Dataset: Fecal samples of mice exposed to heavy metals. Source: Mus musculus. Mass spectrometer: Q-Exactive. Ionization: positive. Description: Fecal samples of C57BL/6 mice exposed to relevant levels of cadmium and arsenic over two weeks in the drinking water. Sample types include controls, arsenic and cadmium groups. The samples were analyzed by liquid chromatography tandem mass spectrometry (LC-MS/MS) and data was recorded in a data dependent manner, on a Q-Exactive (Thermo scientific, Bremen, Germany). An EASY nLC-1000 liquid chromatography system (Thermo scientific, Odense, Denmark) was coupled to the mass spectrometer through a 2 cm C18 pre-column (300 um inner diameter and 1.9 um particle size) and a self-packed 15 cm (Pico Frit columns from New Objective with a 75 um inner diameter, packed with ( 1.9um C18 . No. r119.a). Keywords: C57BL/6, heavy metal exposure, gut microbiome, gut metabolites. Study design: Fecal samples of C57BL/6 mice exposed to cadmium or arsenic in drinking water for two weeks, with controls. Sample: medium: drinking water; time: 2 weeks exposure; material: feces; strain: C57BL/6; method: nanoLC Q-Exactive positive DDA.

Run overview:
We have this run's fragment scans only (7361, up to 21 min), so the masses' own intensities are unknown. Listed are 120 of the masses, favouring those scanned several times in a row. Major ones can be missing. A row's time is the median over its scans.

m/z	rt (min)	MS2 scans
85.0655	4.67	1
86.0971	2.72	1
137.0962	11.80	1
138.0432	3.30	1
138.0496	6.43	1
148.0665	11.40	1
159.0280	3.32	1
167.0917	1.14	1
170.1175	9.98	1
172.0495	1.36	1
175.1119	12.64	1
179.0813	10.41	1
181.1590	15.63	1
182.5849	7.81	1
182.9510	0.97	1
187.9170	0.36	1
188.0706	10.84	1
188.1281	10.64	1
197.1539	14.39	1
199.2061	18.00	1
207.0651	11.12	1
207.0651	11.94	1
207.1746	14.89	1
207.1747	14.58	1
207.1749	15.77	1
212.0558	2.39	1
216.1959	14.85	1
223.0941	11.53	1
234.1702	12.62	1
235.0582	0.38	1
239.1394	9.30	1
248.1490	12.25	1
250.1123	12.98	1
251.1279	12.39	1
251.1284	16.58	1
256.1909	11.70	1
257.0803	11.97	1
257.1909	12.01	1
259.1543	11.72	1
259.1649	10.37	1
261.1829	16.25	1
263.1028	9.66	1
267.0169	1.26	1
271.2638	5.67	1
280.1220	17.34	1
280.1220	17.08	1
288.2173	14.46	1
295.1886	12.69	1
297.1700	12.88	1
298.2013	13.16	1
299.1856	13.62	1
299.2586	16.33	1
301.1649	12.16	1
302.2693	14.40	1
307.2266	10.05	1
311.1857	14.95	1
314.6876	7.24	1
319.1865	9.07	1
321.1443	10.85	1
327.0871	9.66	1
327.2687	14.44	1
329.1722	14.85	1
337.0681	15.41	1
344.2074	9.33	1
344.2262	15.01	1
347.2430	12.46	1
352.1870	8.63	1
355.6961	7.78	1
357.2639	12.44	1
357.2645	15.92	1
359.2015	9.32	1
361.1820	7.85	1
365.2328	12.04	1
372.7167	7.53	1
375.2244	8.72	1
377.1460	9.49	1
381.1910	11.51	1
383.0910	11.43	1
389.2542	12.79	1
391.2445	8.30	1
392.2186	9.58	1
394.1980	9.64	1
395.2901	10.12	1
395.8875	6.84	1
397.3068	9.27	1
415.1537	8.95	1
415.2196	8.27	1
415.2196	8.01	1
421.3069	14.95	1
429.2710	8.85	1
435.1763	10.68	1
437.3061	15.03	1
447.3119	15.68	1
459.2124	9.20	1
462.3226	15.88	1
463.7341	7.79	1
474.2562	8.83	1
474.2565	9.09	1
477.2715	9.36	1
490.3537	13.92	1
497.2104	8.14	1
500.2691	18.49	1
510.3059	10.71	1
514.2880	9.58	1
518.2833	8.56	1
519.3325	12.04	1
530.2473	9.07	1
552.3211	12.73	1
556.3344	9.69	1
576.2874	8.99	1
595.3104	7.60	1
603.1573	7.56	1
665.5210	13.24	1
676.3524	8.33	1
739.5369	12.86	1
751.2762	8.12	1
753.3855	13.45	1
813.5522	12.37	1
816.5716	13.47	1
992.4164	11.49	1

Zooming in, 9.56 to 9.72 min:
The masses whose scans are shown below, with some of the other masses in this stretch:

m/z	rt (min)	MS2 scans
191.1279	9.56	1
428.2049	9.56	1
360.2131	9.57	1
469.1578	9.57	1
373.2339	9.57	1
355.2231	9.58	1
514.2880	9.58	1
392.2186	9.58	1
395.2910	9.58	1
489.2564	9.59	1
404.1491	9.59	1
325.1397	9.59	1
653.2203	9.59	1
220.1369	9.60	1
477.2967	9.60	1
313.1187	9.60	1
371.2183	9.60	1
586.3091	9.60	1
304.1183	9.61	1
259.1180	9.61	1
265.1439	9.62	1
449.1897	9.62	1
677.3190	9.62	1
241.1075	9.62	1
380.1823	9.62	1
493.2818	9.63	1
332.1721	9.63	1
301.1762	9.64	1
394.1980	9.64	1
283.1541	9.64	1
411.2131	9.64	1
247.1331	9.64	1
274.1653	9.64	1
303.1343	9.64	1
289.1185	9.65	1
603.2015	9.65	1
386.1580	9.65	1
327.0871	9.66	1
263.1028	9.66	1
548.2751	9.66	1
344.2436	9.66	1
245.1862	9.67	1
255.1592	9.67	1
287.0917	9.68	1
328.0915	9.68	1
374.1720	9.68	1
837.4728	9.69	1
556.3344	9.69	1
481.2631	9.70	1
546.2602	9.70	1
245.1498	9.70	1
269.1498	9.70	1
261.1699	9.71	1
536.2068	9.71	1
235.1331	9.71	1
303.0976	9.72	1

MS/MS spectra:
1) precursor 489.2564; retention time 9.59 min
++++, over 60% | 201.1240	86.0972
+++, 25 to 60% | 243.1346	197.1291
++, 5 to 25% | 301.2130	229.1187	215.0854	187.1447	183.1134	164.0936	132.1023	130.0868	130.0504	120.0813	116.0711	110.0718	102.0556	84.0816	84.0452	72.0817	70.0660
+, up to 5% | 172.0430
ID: C21H37N4O9+; most likely C21H36N4O9 as [M+H]+. No structure assigned. Confidence 0.95. Likely class: Polypeptides.
Peak assignments:
  70.0660 C4H8N+
  72.0817 C4H10N+
  84.0452 C4H6NO+
  84.0816 C5H10N+
  86.0972 C5H12N+
  102.0556 C4H8NO2+
  110.0718 C5H8N3+
  116.0711 C5H10NO2+
  120.0813 C8H10N+
  130.0504 C5H8NO3+
  130.0868 C6H12NO2+
  132.1023 C6H14NO2+
  183.1134 C9H15N2O2+
  187.1447 C9H19N2O2+
  197.1291 C10H17N2O2+
  201.1240 C9H17N2O3+
  215.0854 C17H11+
  229.1187 C10H17N2O4+
  243.1346 C11H19N2O4+
  301.2130 C15H29N2O4+ (C6H8N2O5 lost)

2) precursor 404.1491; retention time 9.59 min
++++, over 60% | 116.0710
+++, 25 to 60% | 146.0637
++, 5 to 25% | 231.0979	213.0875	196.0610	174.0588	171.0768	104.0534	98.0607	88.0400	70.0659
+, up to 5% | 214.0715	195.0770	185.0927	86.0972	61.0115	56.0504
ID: C16H26N3O7S+; most likely C16H25N3O7S as [M+H]+. No structure assigned. Confidence 1.00. Likely class: Carboxylic acids and derivatives.
Peak assignments:
  70.0659 C4H8N+
  86.0972 C5H12N+
  88.0400 C3H6NO2+
  98.0607 C5H8NO+
  104.0534 C4H10NS+
  116.0710 C5H10NO2+
  146.0637 C6H12NOS+
  171.0768 C7H11N2O3+
  174.0588 C7H12NO2S+
  185.0927 C8H13N2O3+
  196.0610 C9H10NO4+
  213.0875 C9H13N2O4+ (C7H13NO3S lost)
  231.0979 C9H15N2O5+ (C7H11NO2S lost)
Candidates for C16H25N3O7S [M+H]+, with the chance of each:
  CSCCC(NC(C)=O)C(=O)NC(CC(=O)O)C(=O)N1CCCC1C(=O)O (in silico) 0.22
  none of these 0.78

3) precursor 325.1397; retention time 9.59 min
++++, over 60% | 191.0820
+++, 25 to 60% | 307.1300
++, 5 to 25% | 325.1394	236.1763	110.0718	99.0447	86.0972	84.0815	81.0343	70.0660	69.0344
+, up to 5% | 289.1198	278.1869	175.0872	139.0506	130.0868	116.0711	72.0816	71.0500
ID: [M+H]+ of C15H20N2O6, probably Quinoxalinedione + 2Methyl +, Cc1cc2[nH]c(=O)c(=O)n(CC(O)C(O)C(O)CO)c2cc1C. Confidence 0.81. Likely class: Diazanaphthalenes.
Peak assignments:
  69.0344 C4H5O+
  70.0660 C4H8N+
  81.0343 C5H5O+
  84.0815 C5H10N+
  86.0972 C5H12N+
  99.0447 C5H7O2+
  116.0711 C5H10NO2+
  175.0872 C10H11N2O+ (C5H10O5 lost)
  191.0820 C10H11N2O2+ (piece *n1c(=O)c(=O)[nH]c2cc(C)c(C)cc21)
  307.1300 C15H19N2O5+ (H2O lost)
  325.1394 precursor
Candidates for C15H20N2O6 [M+H]+, with the chance of each:
  Quinoxalinedione + 2Methyl +, Cc1cc2[nH]c(=O)c(=O)n(CC(O)C(O)C(O)CO)c2cc1C 0.81
  none of these 0.19

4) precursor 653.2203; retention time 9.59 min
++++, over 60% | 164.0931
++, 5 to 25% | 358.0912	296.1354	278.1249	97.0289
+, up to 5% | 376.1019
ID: [M+H]+ of C24H33N10O10P; a weak lead is CN(C)c1ncnc2c1ncn2C1OC(COP(=O)(O)OCC2OC(n3cnc4c(N(C)C)ncnc43)C(O)C2O)C(O)C1O or something close to it. Confidence 0.51. Likely class: Purine nucleotides.
Peak assignments:
  97.0289 C5H5O2+
Candidates for C24H33N10O10P [M+H]+, with the chance of each:
  CN(C)c1ncnc2c1ncn2C1OC(COP(=O)(O)OCC2OC(n3cnc4c(N(C)C)ncnc43)C(O)C2O)C(O)C1O 0.35
  CN(C)c1ncnc2c1ncn2C1OC(COP(=O)(O)OC2C(CO)OC(n3cnc4c(N(C)C)ncnc43)C2O)C(O)C1O (in silico) 0.05
  CN(C)c1ncnc2c1ncn2C1OC(COP(=O)(O)OC2C(O)C(CO)OC2n2cnc3c(N(C)C)ncnc32)C(O)C1O (in silico) 0.05
  none of these 0.55

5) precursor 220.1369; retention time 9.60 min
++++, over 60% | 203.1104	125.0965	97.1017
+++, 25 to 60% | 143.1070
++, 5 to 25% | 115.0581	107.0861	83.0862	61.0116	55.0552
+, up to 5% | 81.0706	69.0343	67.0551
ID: The ion is C10H22NO2S+. Confidence 0.96. Likely class: Lactones.
Peak assignments:
  55.0552 C4H7+ (C6H15NO2S lost)
  61.0116 C2H5S+ (C8H17NO2 lost)
  69.0343 C4H5O+
  81.0706 C6H9+
  83.0862 C6H11+ (C4H11NO2S lost)
  97.1017 C7H13+ (C3H9NO2S lost)
  107.0861 C8H11+
  115.0581 C6H11S+ (C4H11NO2 lost)
  125.0965 C8H13O+
  143.1070 C8H15O2+ (C2H7NS lost)
  203.1104 C10H19O2S+ (NH3 lost)

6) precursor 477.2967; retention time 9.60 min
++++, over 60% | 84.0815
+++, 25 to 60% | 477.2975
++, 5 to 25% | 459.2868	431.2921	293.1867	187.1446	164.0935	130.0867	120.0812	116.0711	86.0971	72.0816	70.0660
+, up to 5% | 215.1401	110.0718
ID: The ion is C26H41N2O6+. A better scan would help confirm this. Confidence 0.94.
Peak assignments:
  70.0660 C4H8N+
  72.0816 C4H10N+
  84.0815 C5H10N+
  86.0971 C5H12N+
  116.0711 C5H10NO2+
  120.0812 C8H10N+
  130.0867 C6H12NO2+
  164.0935 C6H14NO4+
  187.1446 C9H19N2O2+
  293.1867 C16H25N2O3+ (C10H16O3 lost)
  431.2921 C25H39N2O4+ (CH2O2 lost)
  459.2868 C26H39N2O5+ (H2O lost)
  477.2975 precursor

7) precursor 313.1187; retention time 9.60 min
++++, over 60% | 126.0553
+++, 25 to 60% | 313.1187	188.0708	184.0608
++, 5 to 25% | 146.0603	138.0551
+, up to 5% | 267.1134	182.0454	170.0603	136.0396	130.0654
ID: C17H17N2O4+; most likely C17H16N2O4 as [M+H]+. No structure assigned. Confidence 1.00.
Peak assignments:
  126.0553 C6H8NO2+ (C11H9NO2 lost)
  130.0654 C9H8N+ (C8H9NO4 lost)
  136.0396 C7H6NO2+ (C10H11NO2 lost)
  138.0551 C7H8NO2+ (C10H9NO2 lost)
  146.0603 C9H8NO+ (C8H9NO3 lost)
  170.0603 C11H8NO+ (C6H9NO3 lost)
  184.0608 C8H10NO4+ (C9H7N lost)
  188.0708 C11H10NO2+ (C6H7NO2 lost)
  313.1187 precursor
Candidates for C17H16N2O4 [M+H]+, with the chance of each:
  Calipyridone C, Cc1cc(O)cc(=O)n1C(Cc1c[nH]c2ccccc12)C(=O)O 0.50
  2-(2,6-dihydroxyanilino)-3-(1H-indol-3-yl)propanoic acid, O=C(O)C(Cc1c[nH]c2ccccc12)Nc1c(O)cccc1O 0.03
  none of these 0.47

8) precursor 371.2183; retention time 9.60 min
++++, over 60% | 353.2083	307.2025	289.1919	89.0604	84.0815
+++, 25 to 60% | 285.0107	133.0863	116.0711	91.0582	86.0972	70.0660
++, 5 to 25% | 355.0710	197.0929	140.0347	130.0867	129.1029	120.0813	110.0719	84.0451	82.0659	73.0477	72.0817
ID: Best ion formula, uncertain: C18H31N2O6+. Confidence 0.77.
Peak assignments:
  70.0660 C4H8N+
  72.0817 C4H10N+
  82.0659 C5H8N+
  84.0451 C4H6NO+
  84.0815 C5H10N+
  86.0972 C5H12N+
  89.0604 C4H9O2+
  116.0711 C5H10NO2+
  120.0813 C8H10N+
  129.1029 C6H13N2O+
  130.0867 C6H12NO2+
  133.0863 C6H13O3+
  140.0347 C6H6NO3+
  197.0929 C9H13N2O3+ (C9H18O3 lost)
  289.1919 C17H25N2O2+
  307.2025 C17H27N2O3+ (CH2O2 + H2O lost)
  353.2083 C18H29N2O5+ (H2O lost)

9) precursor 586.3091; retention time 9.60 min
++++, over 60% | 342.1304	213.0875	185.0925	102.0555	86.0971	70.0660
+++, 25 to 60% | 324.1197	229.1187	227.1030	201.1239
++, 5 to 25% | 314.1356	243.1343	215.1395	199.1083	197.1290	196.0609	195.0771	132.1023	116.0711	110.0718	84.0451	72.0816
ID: [M+H]+ of C26H43N5O10; a weak lead is CCC(C)C(NC(=O)C(CC(=O)O)NC(=O)C(NC(=O)C1CCCN1C(=O)C(N)CCC(=O)O)C(C)CC)C(=O)O or something close to it. Confidence 0.52. Likely class: Polypeptides.
Peak assignments:
  70.0660 C4H8N+
  72.0816 C4H10N+
  84.0451 C4H6NO+
  86.0971 C5H12N+
  102.0555 C4H8NO2+
  110.0718 C5H8N3+
  116.0711 C5H10NO2+
  132.1023 C6H14NO2+
  185.0925 C8H13N2O3+
  195.0771 C9H11N2O3+
  196.0609 C9H10NO4+
  197.1290 C10H17N2O2+
  199.1083 C9H15N2O3+
  201.1239 C9H17N2O3+
  213.0875 C9H13N2O4+
  215.1395 C10H19N2O3+
  227.1030 C10H15N2O4+
  229.1187 C10H17N2O4+
  243.1343 C11H19N2O4+
  314.1356 C13H20N3O6+
  324.1197 C14H18N3O6+
  342.1304 C14H20N3O7+

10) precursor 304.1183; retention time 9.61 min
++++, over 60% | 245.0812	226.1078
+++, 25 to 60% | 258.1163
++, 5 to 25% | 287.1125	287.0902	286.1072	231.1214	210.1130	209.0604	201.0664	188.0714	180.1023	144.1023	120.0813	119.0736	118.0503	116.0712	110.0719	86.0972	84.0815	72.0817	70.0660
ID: The ion is C16H18NO5+. Confidence 0.99.
Peak assignments:
  70.0660 C4H8N+
  72.0817 C4H10N+
  84.0815 C5H10N+
  86.0972 C5H12N+
  116.0712 C5H10NO2+ (C11H8O3 lost)
  118.0503 C4H8NO3+ (C12H10O2 lost)
  120.0813 C8H10N+ (C8H8O5 lost)
  180.1023 C10H14NO2+ (C6H4O3 lost)
  188.0714 C11H10NO2+ (C5H8O3 lost)
  209.0604 C14H9O2+
  245.0812 C14H13O4+ (C2H5NO lost)

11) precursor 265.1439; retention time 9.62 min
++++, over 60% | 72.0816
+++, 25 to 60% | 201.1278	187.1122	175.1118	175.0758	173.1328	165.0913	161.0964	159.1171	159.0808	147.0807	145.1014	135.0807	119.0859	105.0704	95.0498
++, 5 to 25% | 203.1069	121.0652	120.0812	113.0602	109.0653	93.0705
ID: Precursor loses CH2O2 + H2O to 201.1278, C6H10O4 to 119.0859. Low-mass fragments fit 173.1328 C13H17+, 159.1171 C12H15+, 145.1014 C11H13+, 120.0812 C8H10N+, 119.0859 C9H11+, 113.0602 C6H9O2+, 109.0653 C7H9O+, 105.0704 C8H9+, 95.0498 C6H7O+, 93.0705 C7H9+, 72.0816 C4H10N+. Commonly read as 120.0812 (phenylalanine immonium), though other structures fit.

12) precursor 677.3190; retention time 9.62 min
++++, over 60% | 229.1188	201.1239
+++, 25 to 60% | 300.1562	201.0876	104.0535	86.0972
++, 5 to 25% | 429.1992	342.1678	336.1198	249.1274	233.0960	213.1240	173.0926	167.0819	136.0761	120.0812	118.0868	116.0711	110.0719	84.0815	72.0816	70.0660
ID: Low-mass fragments fit 173.0926 C7H13N2O3+, 120.0812 C8H10N+, 118.0868 C5H12NO2+, 116.0711 C5H10NO2+, 110.0719 C5H8N3+, 86.0972 C5H12N+, 84.0815 C5H10N+, 72.0816 C4H10N+, 70.0660 C4H8N+. Commonly read as 86.0972 (leucine or isoleucine immonium), 70.0660 (proline immonium), though other structures fit. Ranked ion formulas (unconfirmed): C28H49N6O11S+ 0.08.

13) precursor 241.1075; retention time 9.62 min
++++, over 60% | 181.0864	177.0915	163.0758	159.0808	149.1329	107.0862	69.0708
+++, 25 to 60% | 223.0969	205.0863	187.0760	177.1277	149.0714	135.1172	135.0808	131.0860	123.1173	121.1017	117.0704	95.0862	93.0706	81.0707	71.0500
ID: Level 4: C12H17O5+.
Peak assignments:
  69.0708 C5H9+ (C7H8O5 lost)
  71.0500 C4H7O+ (C8H10O4 lost)
  81.0707 C6H9+ (C6H8O5 lost)
  93.0706 C7H9+ (C5H8O5 lost)
  95.0862 C7H11+ (C5H6O5 lost)
  107.0862 C8H11+ (C4H6O5 lost)
  117.0704 C9H9+ (C3H8O5 lost)
  121.1017 C9H13+ (C3H4O5 lost)
  123.1173 C9H15+ (C3H2O5 lost)
  131.0860 C10H11+ (C2H6O5 lost)
  135.0808 C9H11O+ (C3H6O4 lost)
  135.1172 C10H15+ (C2H2O5 lost)
  159.0808 C11H11O+
  163.0758 C10H11O2+ (C2H6O3 lost)
  177.0915 C11H13O2+ (CH2O2 + H2O lost)
  181.0864 C10H13O3+ (C2H4O2 lost)
  187.0760 C12H11O2+ (3 H2O lost)
  205.0863 C12H13O3+ (2 H2O lost)
  223.0969 C12H15O4+ (H2O lost)

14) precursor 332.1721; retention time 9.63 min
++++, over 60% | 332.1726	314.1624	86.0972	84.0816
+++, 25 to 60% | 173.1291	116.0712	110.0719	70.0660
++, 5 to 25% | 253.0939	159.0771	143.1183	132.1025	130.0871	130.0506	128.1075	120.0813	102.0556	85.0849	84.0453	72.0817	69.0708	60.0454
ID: Formula only (level 4): C16H21N5O3, [M+H]+.
Peak assignments:
  60.0454 C2H6NO+
  69.0708 C5H9+
  70.0660 C4H8N+
  72.0817 C4H10N+
  84.0453 C4H6NO+
  84.0816 C5H10N+
  86.0972 C5H12N+
  102.0556 C4H8NO2+
  110.0719 C5H8N3+
  116.0712 C5H10NO2+
  120.0813 C8H10N+
  128.1075 C7H14NO+
  130.0506 C5H8NO3+
  130.0871 C6H12NO2+
  132.1025 C6H14NO2+
  143.1183 C7H15N2O+ (C9H7N3O2 lost)
  159.0771 C6H11N2O3+ (C10H11N3 lost)
  173.1291 C8H17N2O2+ (C8H5N3O lost)
  314.1624 C16H20N5O2+ (H2O lost)
  332.1726 precursor

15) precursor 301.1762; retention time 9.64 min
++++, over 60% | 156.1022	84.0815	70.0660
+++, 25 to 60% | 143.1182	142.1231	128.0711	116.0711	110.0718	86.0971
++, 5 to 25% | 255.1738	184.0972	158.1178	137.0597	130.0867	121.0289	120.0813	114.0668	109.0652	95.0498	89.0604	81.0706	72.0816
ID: C14H25N2O5+; most likely C14H24N2O5 as [M+H]+. No structure assigned. Confidence 0.73. Likely class: Carboxylic acids and derivatives.
Peak assignments:
  70.0660 C4H8N+
  72.0816 C4H10N+
  81.0706 C6H9+
  84.0815 C5H10N+
  86.0971 C5H12N+
  89.0604 C4H9O2+
  95.0498 C6H7O+
  109.0652 C7H9O+ (C7H16N2O4 lost)
  116.0711 C5H10NO2+ (C9H15NO3 lost)
  120.0813 C8H10N+ (C6H15NO5 lost)
  121.0289 C7H5O2+
  128.0711 C6H10NO2+ (C8H15NO3 lost)
  130.0867 C6H12NO2+ (C8H13NO3 lost)
  137.0597 C8H9O2+ (C6H16N2O3 lost)
  142.1231 C8H16NO+ (C6H9NO4 lost)
  143.1182 C7H15N2O+ (C7H10O4 lost)
  156.1022 C8H14NO2+ (C6H11NO3 lost)
  158.1178 C8H16NO2+ (C6H9NO3 lost)
  184.0972 C9H14NO3+ (C5H11NO2 lost)

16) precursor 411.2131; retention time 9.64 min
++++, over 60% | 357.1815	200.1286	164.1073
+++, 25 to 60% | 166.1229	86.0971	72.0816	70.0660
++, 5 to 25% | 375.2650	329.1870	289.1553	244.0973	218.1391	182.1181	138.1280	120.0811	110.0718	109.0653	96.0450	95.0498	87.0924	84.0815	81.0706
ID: C20H31N2O7+; most likely C20H30N2O7 as [M+H]+. No structure assigned. Confidence 0.90. Likely class: Carboxylic acids and derivatives.
Peak assignments:
  70.0660 C4H8N+
  72.0816 C4H10N+
  81.0706 C6H9+
  84.0815 C5H10N+
  86.0971 C5H12N+
  87.0924 C4H11N2+
  95.0498 C6H7O+
  96.0450 C5H6NO+
  109.0653 C7H9O+
  120.0811 C8H10N+
  138.1280 C9H16N+
  164.1073 C10H14NO+
  166.1229 C10H16NO+
  182.1181 C10H16NO2+
  200.1286 C10H18NO3+
  218.1391 C10H20NO4+ (C10H11NO3 lost)
  289.1553 C16H21N2O3+ (C4H10O4 lost)
  329.1870 C19H25N2O3+
  357.1815 C20H25N2O4+ (3 H2O lost)

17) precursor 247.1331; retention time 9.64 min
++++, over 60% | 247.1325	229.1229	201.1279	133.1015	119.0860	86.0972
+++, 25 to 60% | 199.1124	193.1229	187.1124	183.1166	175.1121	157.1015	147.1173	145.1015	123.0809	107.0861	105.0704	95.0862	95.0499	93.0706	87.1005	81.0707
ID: Precursor loses H2O to 229.1229, CH2O2 to 201.1279, C2H4O2 to 187.1124, CH2O2 + H2O to 183.1166. Low-mass fragments fit 157.1015 C12H13+, 147.1173 C11H15+, 145.1015 C11H13+, 133.1015 C10H13+, 119.0860 C9H11+, 107.0861 C8H11+, 105.0704 C8H9+, 95.0862 C7H11+, 95.0499 C6H7O+, 93.0706 C7H9+, 86.0972 C5H12N+, 81.0707 C6H9+. Commonly read as 86.0972 (leucine or isoleucine immonium), though other structures fit.

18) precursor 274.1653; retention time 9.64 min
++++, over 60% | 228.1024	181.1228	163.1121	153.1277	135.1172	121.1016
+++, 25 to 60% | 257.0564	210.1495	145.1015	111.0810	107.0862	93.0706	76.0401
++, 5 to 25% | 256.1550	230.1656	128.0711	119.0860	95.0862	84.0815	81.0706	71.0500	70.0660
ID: C13H24NO5+; most likely C13H23NO5 as [M+H]+. No structure assigned. Confidence 0.88. Likely class: Carboxylic acids and derivatives.
Peak assignments:
  70.0660 C4H8N+
  71.0500 C4H7O+
  76.0401 C2H6NO2+ (C11H18O3 lost)
  81.0706 C6H9+ (C7H15NO5 lost)
  84.0815 C5H10N+ (C8H14O5 lost)
  93.0706 C7H9+ (C6H15NO5 lost)
  95.0862 C7H11+ (C6H13NO5 lost)
  107.0862 C8H11+ (C5H13NO5 lost)
  111.0810 C7H11O+ (C6H13NO4 lost)
  119.0860 C9H11+
  121.1016 C9H13+ (C4H11NO5 lost)
  128.0711 C6H10NO2+ (C7H14O3 lost)
  135.1172 C10H15+ (C3H9NO5 lost)
  145.1015 C11H13+
  153.1277 C10H17O+ (C3H7NO4 lost)
  163.1121 C11H15O+
  181.1228 C11H17O2+ (C2H7NO3 lost)
  210.1495 C12H20NO2+ (CH2O2 + H2O lost)
  256.1550 C13H22NO4+ (H2O lost)

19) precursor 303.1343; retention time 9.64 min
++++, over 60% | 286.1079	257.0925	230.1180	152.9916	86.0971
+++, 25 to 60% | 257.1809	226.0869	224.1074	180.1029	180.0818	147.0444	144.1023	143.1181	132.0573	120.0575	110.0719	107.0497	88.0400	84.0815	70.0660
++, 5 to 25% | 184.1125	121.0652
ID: C16H19N2O4+; most likely C16H15NO4 as [M+NH4]+. No structure assigned. Confidence 0.85.
Peak assignments:
  70.0660 C4H8N+
  84.0815 C5H10N+
  86.0971 C5H12N+
  88.0400 C3H6NO2+
  107.0497 C7H7O+ (C9H12N2O3 lost)
  120.0575 C8H8O+•
  121.0652 C8H9O+ (C8H10N2O3 lost)
  132.0573 C9H8O+•
  144.1023 C7H14NO2+ (C9H5NO2 lost)
  147.0444 C9H7O2+ (C7H12N2O2 lost)
  180.0818 C13H10N+ (C3H9NO4 lost)
  180.1029 C10H14NO2+ (C6H5NO2 lost)
  184.1125 C13H14N+ (C3H5NO4 lost)
  224.1074 C15H14NO+ (CH5NO3 lost)
  226.0869 C14H12NO2+ (C2H7NO2 lost)
  230.1180 C14H16NO2+ (C2H3NO2 lost)
  257.0925 C14H13N2O3+ (C2H6O lost)
  286.1079 C16H16NO4+ (NH3 lost)

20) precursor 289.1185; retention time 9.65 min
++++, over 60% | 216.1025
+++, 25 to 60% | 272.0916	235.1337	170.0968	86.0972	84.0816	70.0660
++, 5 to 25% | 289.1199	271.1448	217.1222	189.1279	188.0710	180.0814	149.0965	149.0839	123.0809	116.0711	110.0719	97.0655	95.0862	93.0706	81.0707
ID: C15H17N2O4+; most likely C15H16N2O4 as [M+H]+. No structure assigned. Confidence 0.95.
Peak assignments:
  70.0660 C4H8N+
  81.0707 C6H9+
  84.0816 C5H10N+
  86.0972 C5H12N+
  93.0706 C7H9+ (C8H8N2O4 lost)
  95.0862 C7H11+ (C8H6N2O4 lost)
  97.0655 C6H9O+ (C9H8N2O3 lost)
  116.0711 C5H10NO2+ (C10H7NO2 lost)
  123.0809 C8H11O+ (C7H6N2O3 lost)
  149.0839 C9H11NO+•
  149.0965 C10H13O+ (C5H4N2O3 lost)
  170.0968 C12H12N+ (C3H5NO4 lost)
  180.0814 C13H10N+ (C2H7NO4 lost)
  188.0710 C11H10NO2+ (C4H7NO2 lost)
  189.1279 C13H17O+ (C2N2O3 lost)
  216.1025 C13H14NO2+ (C2H3NO2 lost)
  217.1222 C14H17O2+ (CN2O2 lost)
  289.1199 precursor
Candidates for C15H16N2O4 [M+H]+, with the chance of each:
  O=C(O)CCC1NC(C(=O)O)Cc2c1[nH]c1ccccc21 0.38
  none of these 0.62

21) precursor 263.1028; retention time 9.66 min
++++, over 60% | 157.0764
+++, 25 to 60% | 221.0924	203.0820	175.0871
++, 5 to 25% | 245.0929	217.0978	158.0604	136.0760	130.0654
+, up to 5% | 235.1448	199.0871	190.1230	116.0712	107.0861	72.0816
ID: C13H15N2O4+; most likely C13H14N2O4 as [M+H]+. No structure assigned. Confidence 0.96. Likely class: Indoles and derivatives.
Peak assignments:
  107.0861 C8H11+ (C5H4N2O4 lost)
  130.0654 C9H8N+ (C4H7NO4 lost)
  136.0760 C8H10NO+ (C5H5NO3 lost)
  157.0764 C10H9N2+ (C3H6O4 lost)
  158.0604 C10H8NO+ (C3H7NO3 lost)
  175.0871 C10H11N2O+ (C3H4O3 lost)
  203.0820 C11H11N2O2+ (C2H4O2 lost)
  217.0978 C12H13N2O2+ (CH2O2 lost)
  221.0924 C11H13N2O3+ (C2H2O lost)
  245.0929 C13H13N2O3+ (H2O lost)
Candidates for C13H14N2O4 [M+H]+, with the chance of each:
  CC(=O)N1C(C(=O)O)CC2(O)c3ccccc3NC12 0.40
  2-acetamido-3-(2-oxo-1,3-dihydroindol-3-yl)propanoic acid, CC(=O)NC(CC1C(=O)Nc2ccccc21)C(=O)O 0.16
  none of these 0.44

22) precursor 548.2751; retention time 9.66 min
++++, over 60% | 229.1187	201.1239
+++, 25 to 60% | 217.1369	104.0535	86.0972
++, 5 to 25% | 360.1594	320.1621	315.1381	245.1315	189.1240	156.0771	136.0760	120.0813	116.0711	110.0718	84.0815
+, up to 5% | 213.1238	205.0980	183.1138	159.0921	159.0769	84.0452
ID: C23H42N5O8S+; most likely C23H41N5O8S as [M+H]+. No structure assigned. Confidence 0.99.
Peak assignments:
  84.0452 C4H6NO+
  84.0815 C5H10N+
  86.0972 C5H12N+
  104.0535 C4H10NS+
  110.0718 C5H8N3+
  116.0711 C5H10NO2+
  120.0813 C8H10N+
  136.0760 C8H10NO+
  156.0771 C6H10N3O2+
  159.0769 C6H11N2O3+
  189.1240 C8H17N2O3+
  201.1239 C9H17N2O3+
  213.1238 C10H17N2O3+
  229.1187 C10H17N2O4+
  315.1381 C14H23N2O4S+
  320.1621 C16H22N3O4+
  360.1594 C15H26N3O5S+ (C8H16N2O3 lost)

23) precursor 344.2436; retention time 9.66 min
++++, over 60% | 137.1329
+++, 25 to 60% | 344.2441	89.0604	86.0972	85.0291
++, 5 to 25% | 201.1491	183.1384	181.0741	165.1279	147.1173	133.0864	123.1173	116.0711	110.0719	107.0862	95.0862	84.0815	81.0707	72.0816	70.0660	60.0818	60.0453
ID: Tentatively the lipid CAR 11:1;O (C18H33NO5, [M+H]+). Confidence 0.82.
Peak assignments:
  60.0453 C2H6NO+
  60.0818 C3H10N+
  70.0660 C4H8N+
  72.0816 C4H10N+
  81.0707 C6H9+
  84.0815 C5H10N+
  85.0291 C4H5O2+
  86.0972 C5H12N+
  95.0862 C7H11+
  107.0862 C8H11+
  116.0711 C5H10NO2+
  123.1173 C9H15+
  137.1329 C10H17+
  147.1173 C11H15+
  165.1279 C11H17O+ (C7H17NO4 lost)
  181.0741 C9H11NO3+•
  183.1384 C11H19O2+ (C7H15NO3 lost)
  201.1491 C11H21O3+ (C7H13NO2 lost)
  344.2441 precursor

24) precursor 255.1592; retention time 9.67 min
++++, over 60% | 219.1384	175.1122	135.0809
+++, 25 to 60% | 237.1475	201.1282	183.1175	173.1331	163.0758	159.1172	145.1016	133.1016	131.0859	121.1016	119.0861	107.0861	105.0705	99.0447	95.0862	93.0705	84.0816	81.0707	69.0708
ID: Precursor loses 2 H2O to 219.1384, 3 H2O to 201.1282. Low-mass fragments fit 133.1016 C10H13+, 121.1016 C9H13+, 119.0861 C9H11+, 107.0861 C8H11+, 105.0705 C8H9+, 99.0447 C5H7O2+, 95.0862 C7H11+, 93.0705 C7H9+, 84.0816 C5H10N+, 81.0707 C6H9+, 69.0708 C5H9+. Commonly read as 84.0816 (lysine or pipecolate immonium), though other structures fit.

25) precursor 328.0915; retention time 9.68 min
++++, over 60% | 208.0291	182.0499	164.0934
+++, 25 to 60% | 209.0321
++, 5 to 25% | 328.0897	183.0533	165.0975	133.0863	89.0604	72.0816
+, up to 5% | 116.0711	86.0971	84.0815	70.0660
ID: C11H15N6O4S+; most likely C11H14N6O4S as [M+H]+. No structure assigned. The selected precursor is its M+1 isotope peak. Confidence 0.70.

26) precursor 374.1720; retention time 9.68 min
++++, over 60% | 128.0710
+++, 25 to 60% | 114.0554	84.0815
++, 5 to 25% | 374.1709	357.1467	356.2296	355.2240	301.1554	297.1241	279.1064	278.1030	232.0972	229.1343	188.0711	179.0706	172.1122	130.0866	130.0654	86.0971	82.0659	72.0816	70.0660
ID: C19H24N3O5+; most likely C19H23N3O5 as [M+H]+. No structure assigned. Confidence 0.93. Likely class: Carboxylic acids and derivatives.
Peak assignments:
  70.0660 C4H8N+
  72.0816 C4H10N+
  82.0659 C5H8N+
  84.0815 C5H10N+
  86.0971 C5H12N+
  114.0554 C5H8NO2+
  128.0710 C6H10NO2+
  130.0654 C9H8N+
  130.0866 C6H12NO2+
  172.1122 C12H14N+
  179.0706 C10H11O3+ (C9H13N3O2 lost)
  188.0711 C11H10NO2+ (C8H14N2O3 lost)
  229.1343 C14H17N2O+ (C5H7NO4 lost)
  232.0972 C13H14NO3+ (C6H10N2O2 lost)
  278.1030 C14H16NO5+ (C5H8N2 lost)
  297.1241 C17H17N2O3+ (C2H7NO2 lost)
  301.1554 C17H21N2O3+ (C2H3NO2 lost)
  357.1467 C19H21N2O5+ (NH3 lost)
  374.1709 precursor

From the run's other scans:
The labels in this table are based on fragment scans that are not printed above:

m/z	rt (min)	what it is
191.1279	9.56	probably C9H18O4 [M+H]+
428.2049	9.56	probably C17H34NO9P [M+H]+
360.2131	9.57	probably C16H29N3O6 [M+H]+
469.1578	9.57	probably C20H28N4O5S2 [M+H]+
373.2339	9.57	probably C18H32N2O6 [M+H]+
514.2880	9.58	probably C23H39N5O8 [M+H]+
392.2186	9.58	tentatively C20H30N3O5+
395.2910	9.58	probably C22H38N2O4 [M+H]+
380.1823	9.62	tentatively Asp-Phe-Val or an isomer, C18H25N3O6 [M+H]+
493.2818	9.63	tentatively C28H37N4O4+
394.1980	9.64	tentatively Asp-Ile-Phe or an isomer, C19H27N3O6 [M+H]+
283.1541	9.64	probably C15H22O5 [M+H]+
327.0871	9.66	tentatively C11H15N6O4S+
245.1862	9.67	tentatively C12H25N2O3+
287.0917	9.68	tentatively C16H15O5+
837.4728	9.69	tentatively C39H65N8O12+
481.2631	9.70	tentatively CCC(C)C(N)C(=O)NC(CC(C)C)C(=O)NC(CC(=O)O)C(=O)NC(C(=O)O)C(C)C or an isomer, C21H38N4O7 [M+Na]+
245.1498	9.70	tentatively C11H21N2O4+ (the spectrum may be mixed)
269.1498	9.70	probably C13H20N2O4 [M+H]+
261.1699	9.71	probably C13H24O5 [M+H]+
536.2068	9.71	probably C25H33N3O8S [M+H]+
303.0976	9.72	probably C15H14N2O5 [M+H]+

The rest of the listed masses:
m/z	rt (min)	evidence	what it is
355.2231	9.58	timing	probably [M+H-H2O]+ of the molecule that gives 373.2339 (C18H32N2O6)
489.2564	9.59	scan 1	probably C21H36N4O9 [M+H]+
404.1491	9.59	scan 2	probably C16H25N3O7S [M+H]+
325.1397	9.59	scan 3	likely Quinoxalinedione + 2Methyl +, C15H20N2O6 [M+H]+
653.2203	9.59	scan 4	tentatively CN(C)c1ncnc2c1ncn2C1OC(COP(=O)(O)OCC2OC(n3cnc4c(N(C)C)ncnc43)C(O)C2O)C(O)C1O or an isomer, C24H33N10O10P [M+H]+
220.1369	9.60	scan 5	C10H22NO2S+
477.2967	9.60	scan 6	probably C26H41N2O6+
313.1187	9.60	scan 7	probably C17H16N2O4 [M+H]+
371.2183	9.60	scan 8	tentatively C18H31N2O6+
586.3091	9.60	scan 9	tentatively CCC(C)C(NC(=O)C(CC(=O)O)NC(=O)C(NC(=O)C1CCCN1C(=O)C(N)CCC(=O)O)C(C)CC)C(=O)O or an isomer, C26H43N5O10 [M+H]+
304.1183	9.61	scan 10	C16H18NO5+
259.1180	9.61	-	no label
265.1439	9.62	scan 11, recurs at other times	no label (perhaps background, or a peak's tail)
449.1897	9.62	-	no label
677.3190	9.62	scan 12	no label
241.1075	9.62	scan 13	C12H17O5+
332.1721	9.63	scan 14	probably C16H21N5O3 [M+H]+
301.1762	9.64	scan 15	probably C14H24N2O5 [M+H]+
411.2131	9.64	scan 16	probably C20H30N2O7 [M+H]+
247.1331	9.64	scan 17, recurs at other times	no label (perhaps background, or a peak's tail)
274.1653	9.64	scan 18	probably C13H23NO5 [M+H]+
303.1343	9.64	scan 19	probably C16H15NO4 [M+NH4]+
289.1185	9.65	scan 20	probably C15H16N2O4 [M+H]+
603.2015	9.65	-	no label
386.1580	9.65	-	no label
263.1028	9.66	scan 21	probably C13H14N2O4 [M+H]+
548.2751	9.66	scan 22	probably C23H41N5O8S [M+H]+
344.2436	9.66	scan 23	tentatively CAR 11:1;O, C18H33NO5 [M+H]+
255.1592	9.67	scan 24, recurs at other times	no label (perhaps background, or a peak's tail)
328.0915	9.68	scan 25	perhaps an isotope peak of C11H15N6O4S+
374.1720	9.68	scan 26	probably C19H23N3O5 [M+H]+
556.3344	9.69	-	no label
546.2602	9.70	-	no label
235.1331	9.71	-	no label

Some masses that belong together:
- At 9.57 min, 2 masses probably come from one molecule, C18H32N2O6: 373.2339 [M+H]+ and 355.2231 [M+H-H2O]+.